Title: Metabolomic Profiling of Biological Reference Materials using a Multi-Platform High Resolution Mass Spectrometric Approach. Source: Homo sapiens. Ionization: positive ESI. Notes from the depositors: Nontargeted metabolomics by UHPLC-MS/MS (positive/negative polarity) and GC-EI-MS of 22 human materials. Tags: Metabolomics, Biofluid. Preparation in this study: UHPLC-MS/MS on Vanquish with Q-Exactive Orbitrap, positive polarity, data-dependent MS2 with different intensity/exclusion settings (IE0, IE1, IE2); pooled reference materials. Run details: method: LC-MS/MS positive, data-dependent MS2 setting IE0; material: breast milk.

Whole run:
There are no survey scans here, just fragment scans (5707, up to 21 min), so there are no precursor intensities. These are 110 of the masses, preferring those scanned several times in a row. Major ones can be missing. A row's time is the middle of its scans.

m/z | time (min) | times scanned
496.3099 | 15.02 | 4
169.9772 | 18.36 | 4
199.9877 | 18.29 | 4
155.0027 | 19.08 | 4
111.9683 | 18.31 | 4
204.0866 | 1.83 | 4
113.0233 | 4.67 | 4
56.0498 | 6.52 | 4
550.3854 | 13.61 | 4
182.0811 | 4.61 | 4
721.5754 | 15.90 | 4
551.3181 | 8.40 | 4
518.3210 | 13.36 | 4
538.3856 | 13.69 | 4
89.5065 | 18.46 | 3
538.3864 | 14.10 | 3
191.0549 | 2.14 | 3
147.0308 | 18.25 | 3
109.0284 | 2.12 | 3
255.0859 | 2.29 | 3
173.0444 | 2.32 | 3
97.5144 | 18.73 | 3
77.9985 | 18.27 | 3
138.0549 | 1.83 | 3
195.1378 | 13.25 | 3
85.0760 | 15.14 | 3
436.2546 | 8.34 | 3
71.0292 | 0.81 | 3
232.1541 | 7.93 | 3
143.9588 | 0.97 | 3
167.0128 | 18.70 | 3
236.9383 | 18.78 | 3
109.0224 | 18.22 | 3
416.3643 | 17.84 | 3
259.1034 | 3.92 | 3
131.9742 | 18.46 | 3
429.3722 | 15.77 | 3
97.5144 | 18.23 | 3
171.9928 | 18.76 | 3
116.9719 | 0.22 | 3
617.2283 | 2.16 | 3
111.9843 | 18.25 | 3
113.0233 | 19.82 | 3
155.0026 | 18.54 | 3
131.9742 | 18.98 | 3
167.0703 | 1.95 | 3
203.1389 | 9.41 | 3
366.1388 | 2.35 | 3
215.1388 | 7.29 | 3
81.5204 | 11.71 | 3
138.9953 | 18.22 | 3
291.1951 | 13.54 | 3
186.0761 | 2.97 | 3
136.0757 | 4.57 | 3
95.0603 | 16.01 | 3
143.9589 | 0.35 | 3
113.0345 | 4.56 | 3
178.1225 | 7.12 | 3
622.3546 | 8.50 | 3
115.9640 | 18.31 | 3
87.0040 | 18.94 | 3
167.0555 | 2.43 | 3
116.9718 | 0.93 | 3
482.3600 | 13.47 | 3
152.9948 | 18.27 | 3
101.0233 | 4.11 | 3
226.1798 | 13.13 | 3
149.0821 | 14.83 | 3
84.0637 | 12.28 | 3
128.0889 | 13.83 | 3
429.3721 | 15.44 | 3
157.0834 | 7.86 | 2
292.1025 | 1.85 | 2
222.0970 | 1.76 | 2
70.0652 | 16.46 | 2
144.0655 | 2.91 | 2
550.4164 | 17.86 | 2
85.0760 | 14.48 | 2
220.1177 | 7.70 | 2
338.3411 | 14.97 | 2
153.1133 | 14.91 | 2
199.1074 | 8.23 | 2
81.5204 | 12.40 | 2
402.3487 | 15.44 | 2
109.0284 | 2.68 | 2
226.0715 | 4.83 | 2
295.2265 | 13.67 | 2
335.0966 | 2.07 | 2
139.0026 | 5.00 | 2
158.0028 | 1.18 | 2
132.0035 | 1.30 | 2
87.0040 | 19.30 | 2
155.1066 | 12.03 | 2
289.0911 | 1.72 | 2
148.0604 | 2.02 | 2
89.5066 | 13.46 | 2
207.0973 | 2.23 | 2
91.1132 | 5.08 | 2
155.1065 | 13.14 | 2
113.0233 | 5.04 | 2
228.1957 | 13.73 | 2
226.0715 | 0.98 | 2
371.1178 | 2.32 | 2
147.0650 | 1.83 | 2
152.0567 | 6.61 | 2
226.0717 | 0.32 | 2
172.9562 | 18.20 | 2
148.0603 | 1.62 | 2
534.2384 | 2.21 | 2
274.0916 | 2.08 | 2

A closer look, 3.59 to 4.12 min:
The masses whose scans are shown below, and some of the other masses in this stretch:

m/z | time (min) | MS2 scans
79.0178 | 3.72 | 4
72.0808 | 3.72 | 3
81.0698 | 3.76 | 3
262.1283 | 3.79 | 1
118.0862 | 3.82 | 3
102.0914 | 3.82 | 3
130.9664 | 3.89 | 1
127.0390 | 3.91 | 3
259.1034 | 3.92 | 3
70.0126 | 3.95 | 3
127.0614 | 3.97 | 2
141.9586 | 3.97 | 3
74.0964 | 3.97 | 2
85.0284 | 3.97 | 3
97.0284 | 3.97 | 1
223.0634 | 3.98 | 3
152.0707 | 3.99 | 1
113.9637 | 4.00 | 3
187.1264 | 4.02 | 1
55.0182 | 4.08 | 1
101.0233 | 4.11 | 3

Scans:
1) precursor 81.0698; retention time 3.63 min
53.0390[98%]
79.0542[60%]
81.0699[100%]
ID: The ion is C6H9+.
Peak assignments:
  81.0699: precursor
  53.0390: C4H5+ loss of C2H4

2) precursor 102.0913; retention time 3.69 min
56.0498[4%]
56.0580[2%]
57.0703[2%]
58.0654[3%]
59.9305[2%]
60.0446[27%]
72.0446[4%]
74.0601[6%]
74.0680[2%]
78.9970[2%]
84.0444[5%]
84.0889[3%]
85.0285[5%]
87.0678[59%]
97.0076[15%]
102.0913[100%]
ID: The ion is C5H12NO+.
Peak assignments:
  102.0913: precursor
  74.0601: C3H8NO+ loss of C2H4
  72.0446: C3H6NO+ loss of C2H6
  60.0446: C2H6NO+ loss of C3H6
  58.0654: C3H8N+ loss of C2H4O
  56.0498: C3H6N+ loss of C2H6O

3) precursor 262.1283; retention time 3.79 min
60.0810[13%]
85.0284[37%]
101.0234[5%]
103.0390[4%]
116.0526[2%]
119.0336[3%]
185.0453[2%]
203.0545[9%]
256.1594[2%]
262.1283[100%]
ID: C11H19NO6, seen as [M+H]+: CAR 4:1;O2. Belongs to acylcarnitine.
Peak assignments:
  262.1283: precursor
  203.0545: C8H11O6+ loss of C3H9N
  185.0453: C8H9O5+
  103.0390: C4H7O3+ loss of C7H13NO3
  101.0234: C4H5O3+ loss of C7H15NO3
  85.0284: C4H5O2+ loss of C7H15NO4
  60.0810: C3H10N+

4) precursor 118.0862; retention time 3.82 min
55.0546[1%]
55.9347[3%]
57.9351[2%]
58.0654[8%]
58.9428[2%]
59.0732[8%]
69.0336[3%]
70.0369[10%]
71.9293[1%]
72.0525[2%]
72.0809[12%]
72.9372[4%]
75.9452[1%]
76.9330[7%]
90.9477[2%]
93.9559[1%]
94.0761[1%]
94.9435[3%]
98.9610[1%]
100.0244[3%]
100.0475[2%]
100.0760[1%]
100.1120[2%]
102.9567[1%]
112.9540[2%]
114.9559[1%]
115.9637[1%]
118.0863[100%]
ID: The ion is C5H12NO2+.

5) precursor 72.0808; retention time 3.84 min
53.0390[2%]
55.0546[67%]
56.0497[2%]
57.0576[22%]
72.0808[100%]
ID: The ion is C4H10N+.
Peak assignments:
  72.0808: precursor
  55.0546: C4H7+ loss of NH3

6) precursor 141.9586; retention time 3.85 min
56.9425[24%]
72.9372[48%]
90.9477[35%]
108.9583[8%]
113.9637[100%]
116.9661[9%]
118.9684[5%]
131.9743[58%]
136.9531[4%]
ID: Reads as inorganic or metal-containing ion.

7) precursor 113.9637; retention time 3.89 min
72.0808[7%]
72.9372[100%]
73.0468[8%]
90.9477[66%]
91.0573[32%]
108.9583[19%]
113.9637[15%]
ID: Reads as iron adduct ion (FeC2H4NO+).

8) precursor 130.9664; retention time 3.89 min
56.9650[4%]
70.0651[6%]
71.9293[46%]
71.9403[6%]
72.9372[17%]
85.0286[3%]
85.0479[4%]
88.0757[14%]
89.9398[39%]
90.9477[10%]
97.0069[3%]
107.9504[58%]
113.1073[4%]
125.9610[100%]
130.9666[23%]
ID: Reads as inorganic or metal-containing ion.

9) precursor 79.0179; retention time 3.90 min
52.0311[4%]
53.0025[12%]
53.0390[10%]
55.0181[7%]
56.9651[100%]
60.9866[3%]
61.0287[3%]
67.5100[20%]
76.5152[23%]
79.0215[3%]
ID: The ion is C5H3O+. This ion alone may not settle the call. Some main peaks are unassigned, so the spectrum may be mixed.

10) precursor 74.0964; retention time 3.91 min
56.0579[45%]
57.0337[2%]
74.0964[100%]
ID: The ion is C4H12N+.

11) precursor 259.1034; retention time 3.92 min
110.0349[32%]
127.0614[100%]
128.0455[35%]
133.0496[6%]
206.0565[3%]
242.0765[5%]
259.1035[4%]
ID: Neutral formula C9H14N4O5 ([M+H]+); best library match Acadesine, SMILES N=C(O)c1ncn(C2OC(CO)C(O)C2O)c1N. Belongs to Nucleosides, nucleotides, and analogues / Imidazole ribonucleosides and ribonucleotides.
Peak assignments:
  259.1035: precursor
  242.0765: C9H12N3O5+ loss of NH3
  206.0565: C9H8N3O3+ loss of 2 H2O + NH3
  133.0496: C5H9O4+ from *C1OC(CO)C(O)C1O
  128.0455: C4H6N3O2+ loss of C5H9NO3
  127.0614: C4H7N4O+ from *n1cnc(C(=N)O)c1N
  110.0349: C4H4N3O+ loss of C5H11NO4

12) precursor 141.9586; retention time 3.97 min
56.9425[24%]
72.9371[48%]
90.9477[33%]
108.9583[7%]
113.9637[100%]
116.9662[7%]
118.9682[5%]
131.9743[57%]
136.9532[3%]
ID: Reads as inorganic or metal-containing ion.

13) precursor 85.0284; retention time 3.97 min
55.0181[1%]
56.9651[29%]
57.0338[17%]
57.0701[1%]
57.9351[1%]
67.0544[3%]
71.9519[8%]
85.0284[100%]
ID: Ion C4H5O2+, likely [M+H]+ of C4H4O2; structure open.

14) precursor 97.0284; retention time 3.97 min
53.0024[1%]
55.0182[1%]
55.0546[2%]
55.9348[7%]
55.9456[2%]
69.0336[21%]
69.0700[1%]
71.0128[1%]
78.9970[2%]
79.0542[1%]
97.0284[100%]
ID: Ion formula probably C5H5O2+.
Peak assignments:
  97.0284: precursor
  71.0128: C3H3O2+ loss of C2H2
  69.0336: C4H5O+ loss of CO
  55.0182: C3H3O+ loss of C2H2O
  53.0024: C3HO+ loss of C2H4O
Ranked candidates for C5H4O2 [M+H]+:
  4-Pyrone, O=c1ccocc1, p=22%
  Furfural, O=Cc1ccco1, p=5%
  other, p=73%

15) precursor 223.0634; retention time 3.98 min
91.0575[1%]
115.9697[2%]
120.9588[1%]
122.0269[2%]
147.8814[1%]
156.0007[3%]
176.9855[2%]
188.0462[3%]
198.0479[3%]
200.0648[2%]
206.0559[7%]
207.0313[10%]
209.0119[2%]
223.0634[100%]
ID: Reads as siloxane background ion.

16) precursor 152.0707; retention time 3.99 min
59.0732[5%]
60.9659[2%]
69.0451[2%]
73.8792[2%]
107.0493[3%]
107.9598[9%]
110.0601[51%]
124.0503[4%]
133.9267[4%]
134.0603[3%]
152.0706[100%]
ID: Likely Acetaminophen, CC(=O)Nc1ccc(O)cc1 (C8H9NO2, [M+H]+).
Peak assignments:
  152.0706: precursor
  134.0603: C8H8NO+ loss of H2O
  110.0601: C6H8NO+ loss of C2H2O
  107.0493: C7H7O+ loss of CH3NO
Ranked candidates for C8H9NO2 [M+H]+:
  Acetaminophen, CC(=O)Nc1ccc(O)cc1, p=71%
  other, p=29%

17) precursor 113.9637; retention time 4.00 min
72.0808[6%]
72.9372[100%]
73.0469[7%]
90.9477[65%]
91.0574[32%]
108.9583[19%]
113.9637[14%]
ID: Reads as iron adduct ion (FeC2H4NO+).

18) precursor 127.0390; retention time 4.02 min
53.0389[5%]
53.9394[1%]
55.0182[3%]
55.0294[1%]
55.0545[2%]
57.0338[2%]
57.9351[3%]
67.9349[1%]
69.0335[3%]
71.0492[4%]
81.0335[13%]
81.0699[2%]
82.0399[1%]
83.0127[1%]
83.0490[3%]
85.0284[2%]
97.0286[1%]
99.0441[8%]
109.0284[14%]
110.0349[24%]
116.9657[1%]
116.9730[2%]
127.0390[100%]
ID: The ion is C6H7O3+.
Peak assignments:
  127.0390: precursor
  109.0284: C6H5O2+ loss of H2O
  99.0441: C5H7O2+ loss of CO
  97.0286: C5H5O2+ loss of CH2O
  85.0284: C4H5O2+ loss of C2H2O
  83.0490: C5H7O+ loss of CO2
  83.0127: C4H3O2+ loss of C2H4O
  81.0335: C5H5O+ loss of CH2O2
  71.0492: C4H7O+ loss of C2O2
  69.0335: C4H5O+ loss of C2H2O2
  57.0338: C3H5O+ loss of C3H2O2
  55.0545: C4H7+ loss of C2O3
  55.0182: C3H3O+ loss of C3H4O2
  53.0389: C4H5+ loss of C2H2O3

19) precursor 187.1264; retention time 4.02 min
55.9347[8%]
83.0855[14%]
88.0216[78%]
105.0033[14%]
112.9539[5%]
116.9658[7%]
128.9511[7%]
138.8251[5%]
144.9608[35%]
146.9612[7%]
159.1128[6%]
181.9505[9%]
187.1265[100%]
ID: Tentatively 3-cyclohexyl-1,1-dimethylthiourea, CN(C)C(=S)NC1CCCCC1 (C9H18N2S, [M+H]+). This scan alone may not settle the call.
Peak assignments:
  187.1265: precursor
  88.0216: C3H6NS+ loss of C6H13N
  83.0855: C6H11+ loss of C3H8N2S
Ranked candidates for C9H18N2S [M+H]+:
  3-cyclohexyl-1,1-dimethylthiourea, CN(C)C(=S)NC1CCCCC1, p=69%
  other, p=31%

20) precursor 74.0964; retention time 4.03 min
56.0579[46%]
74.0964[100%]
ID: The ion is C4H12N+.

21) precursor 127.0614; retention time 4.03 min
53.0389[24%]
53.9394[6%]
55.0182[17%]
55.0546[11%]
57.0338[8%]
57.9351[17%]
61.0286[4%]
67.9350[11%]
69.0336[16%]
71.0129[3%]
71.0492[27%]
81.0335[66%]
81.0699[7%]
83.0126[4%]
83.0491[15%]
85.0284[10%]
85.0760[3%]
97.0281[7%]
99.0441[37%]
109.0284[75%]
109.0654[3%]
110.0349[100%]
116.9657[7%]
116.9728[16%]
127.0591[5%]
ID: Ion C4H7N4O+, likely [M+H]+ of C4H6N4O; structure open.

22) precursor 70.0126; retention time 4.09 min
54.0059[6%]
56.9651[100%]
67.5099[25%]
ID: Reads as inorganic or metal-containing ion. This scan alone may not settle the call.

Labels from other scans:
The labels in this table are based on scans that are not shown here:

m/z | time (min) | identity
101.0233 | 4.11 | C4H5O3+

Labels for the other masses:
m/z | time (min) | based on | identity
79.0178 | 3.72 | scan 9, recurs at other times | probably C5H3O+ (the spectrum may be mixed) (perhaps background, or a peak's tail)
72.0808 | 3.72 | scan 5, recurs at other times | C4H10N+ (perhaps background, or a peak's tail)
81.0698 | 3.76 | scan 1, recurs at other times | C6H9+ (perhaps background, or a peak's tail)
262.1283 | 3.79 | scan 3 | putatively CAR 4:1;O2, C11H19NO6 [M+H]+
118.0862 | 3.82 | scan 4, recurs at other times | probably C5H12NO2+ (perhaps background, or a peak's tail)
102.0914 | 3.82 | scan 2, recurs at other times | C5H12NO+ (perhaps background, or a peak's tail)
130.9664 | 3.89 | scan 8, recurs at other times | probably an inorganic or metal-containing ion (perhaps background, or a peak's tail)
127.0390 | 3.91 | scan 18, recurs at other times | C6H7O3+ (perhaps background, or a peak's tail)
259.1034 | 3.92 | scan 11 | putatively Acadesine, C9H14N4O5 [M+H]+
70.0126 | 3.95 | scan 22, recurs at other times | probably an inorganic or metal-containing ion (perhaps background, or a peak's tail)
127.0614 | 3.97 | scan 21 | probably C4H6N4O [M+H]+
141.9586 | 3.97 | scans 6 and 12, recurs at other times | probably an inorganic or metal-containing ion (perhaps background, or a peak's tail)
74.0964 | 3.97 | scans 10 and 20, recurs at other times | probably C4H12N+ (perhaps background, or a peak's tail)
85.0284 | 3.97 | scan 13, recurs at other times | probably C4H4O2 [M+H]+ (perhaps background, or a peak's tail)
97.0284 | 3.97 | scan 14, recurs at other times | tentatively C5H5O2+ (perhaps background, or a peak's tail)
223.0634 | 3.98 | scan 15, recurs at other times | probably a siloxane background ion (perhaps background, or a peak's tail)
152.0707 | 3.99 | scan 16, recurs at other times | likely Acetaminophen, C8H9NO2 [M+H]+ (perhaps background, or a peak's tail)
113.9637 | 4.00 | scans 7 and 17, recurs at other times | probably an iron adduct ion (perhaps background, or a peak's tail)
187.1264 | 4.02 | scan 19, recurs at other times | tentatively 3-cyclohexyl-1,1-dimethylthiourea, C9H18N2S [M+H]+ (perhaps background, or a peak's tail)
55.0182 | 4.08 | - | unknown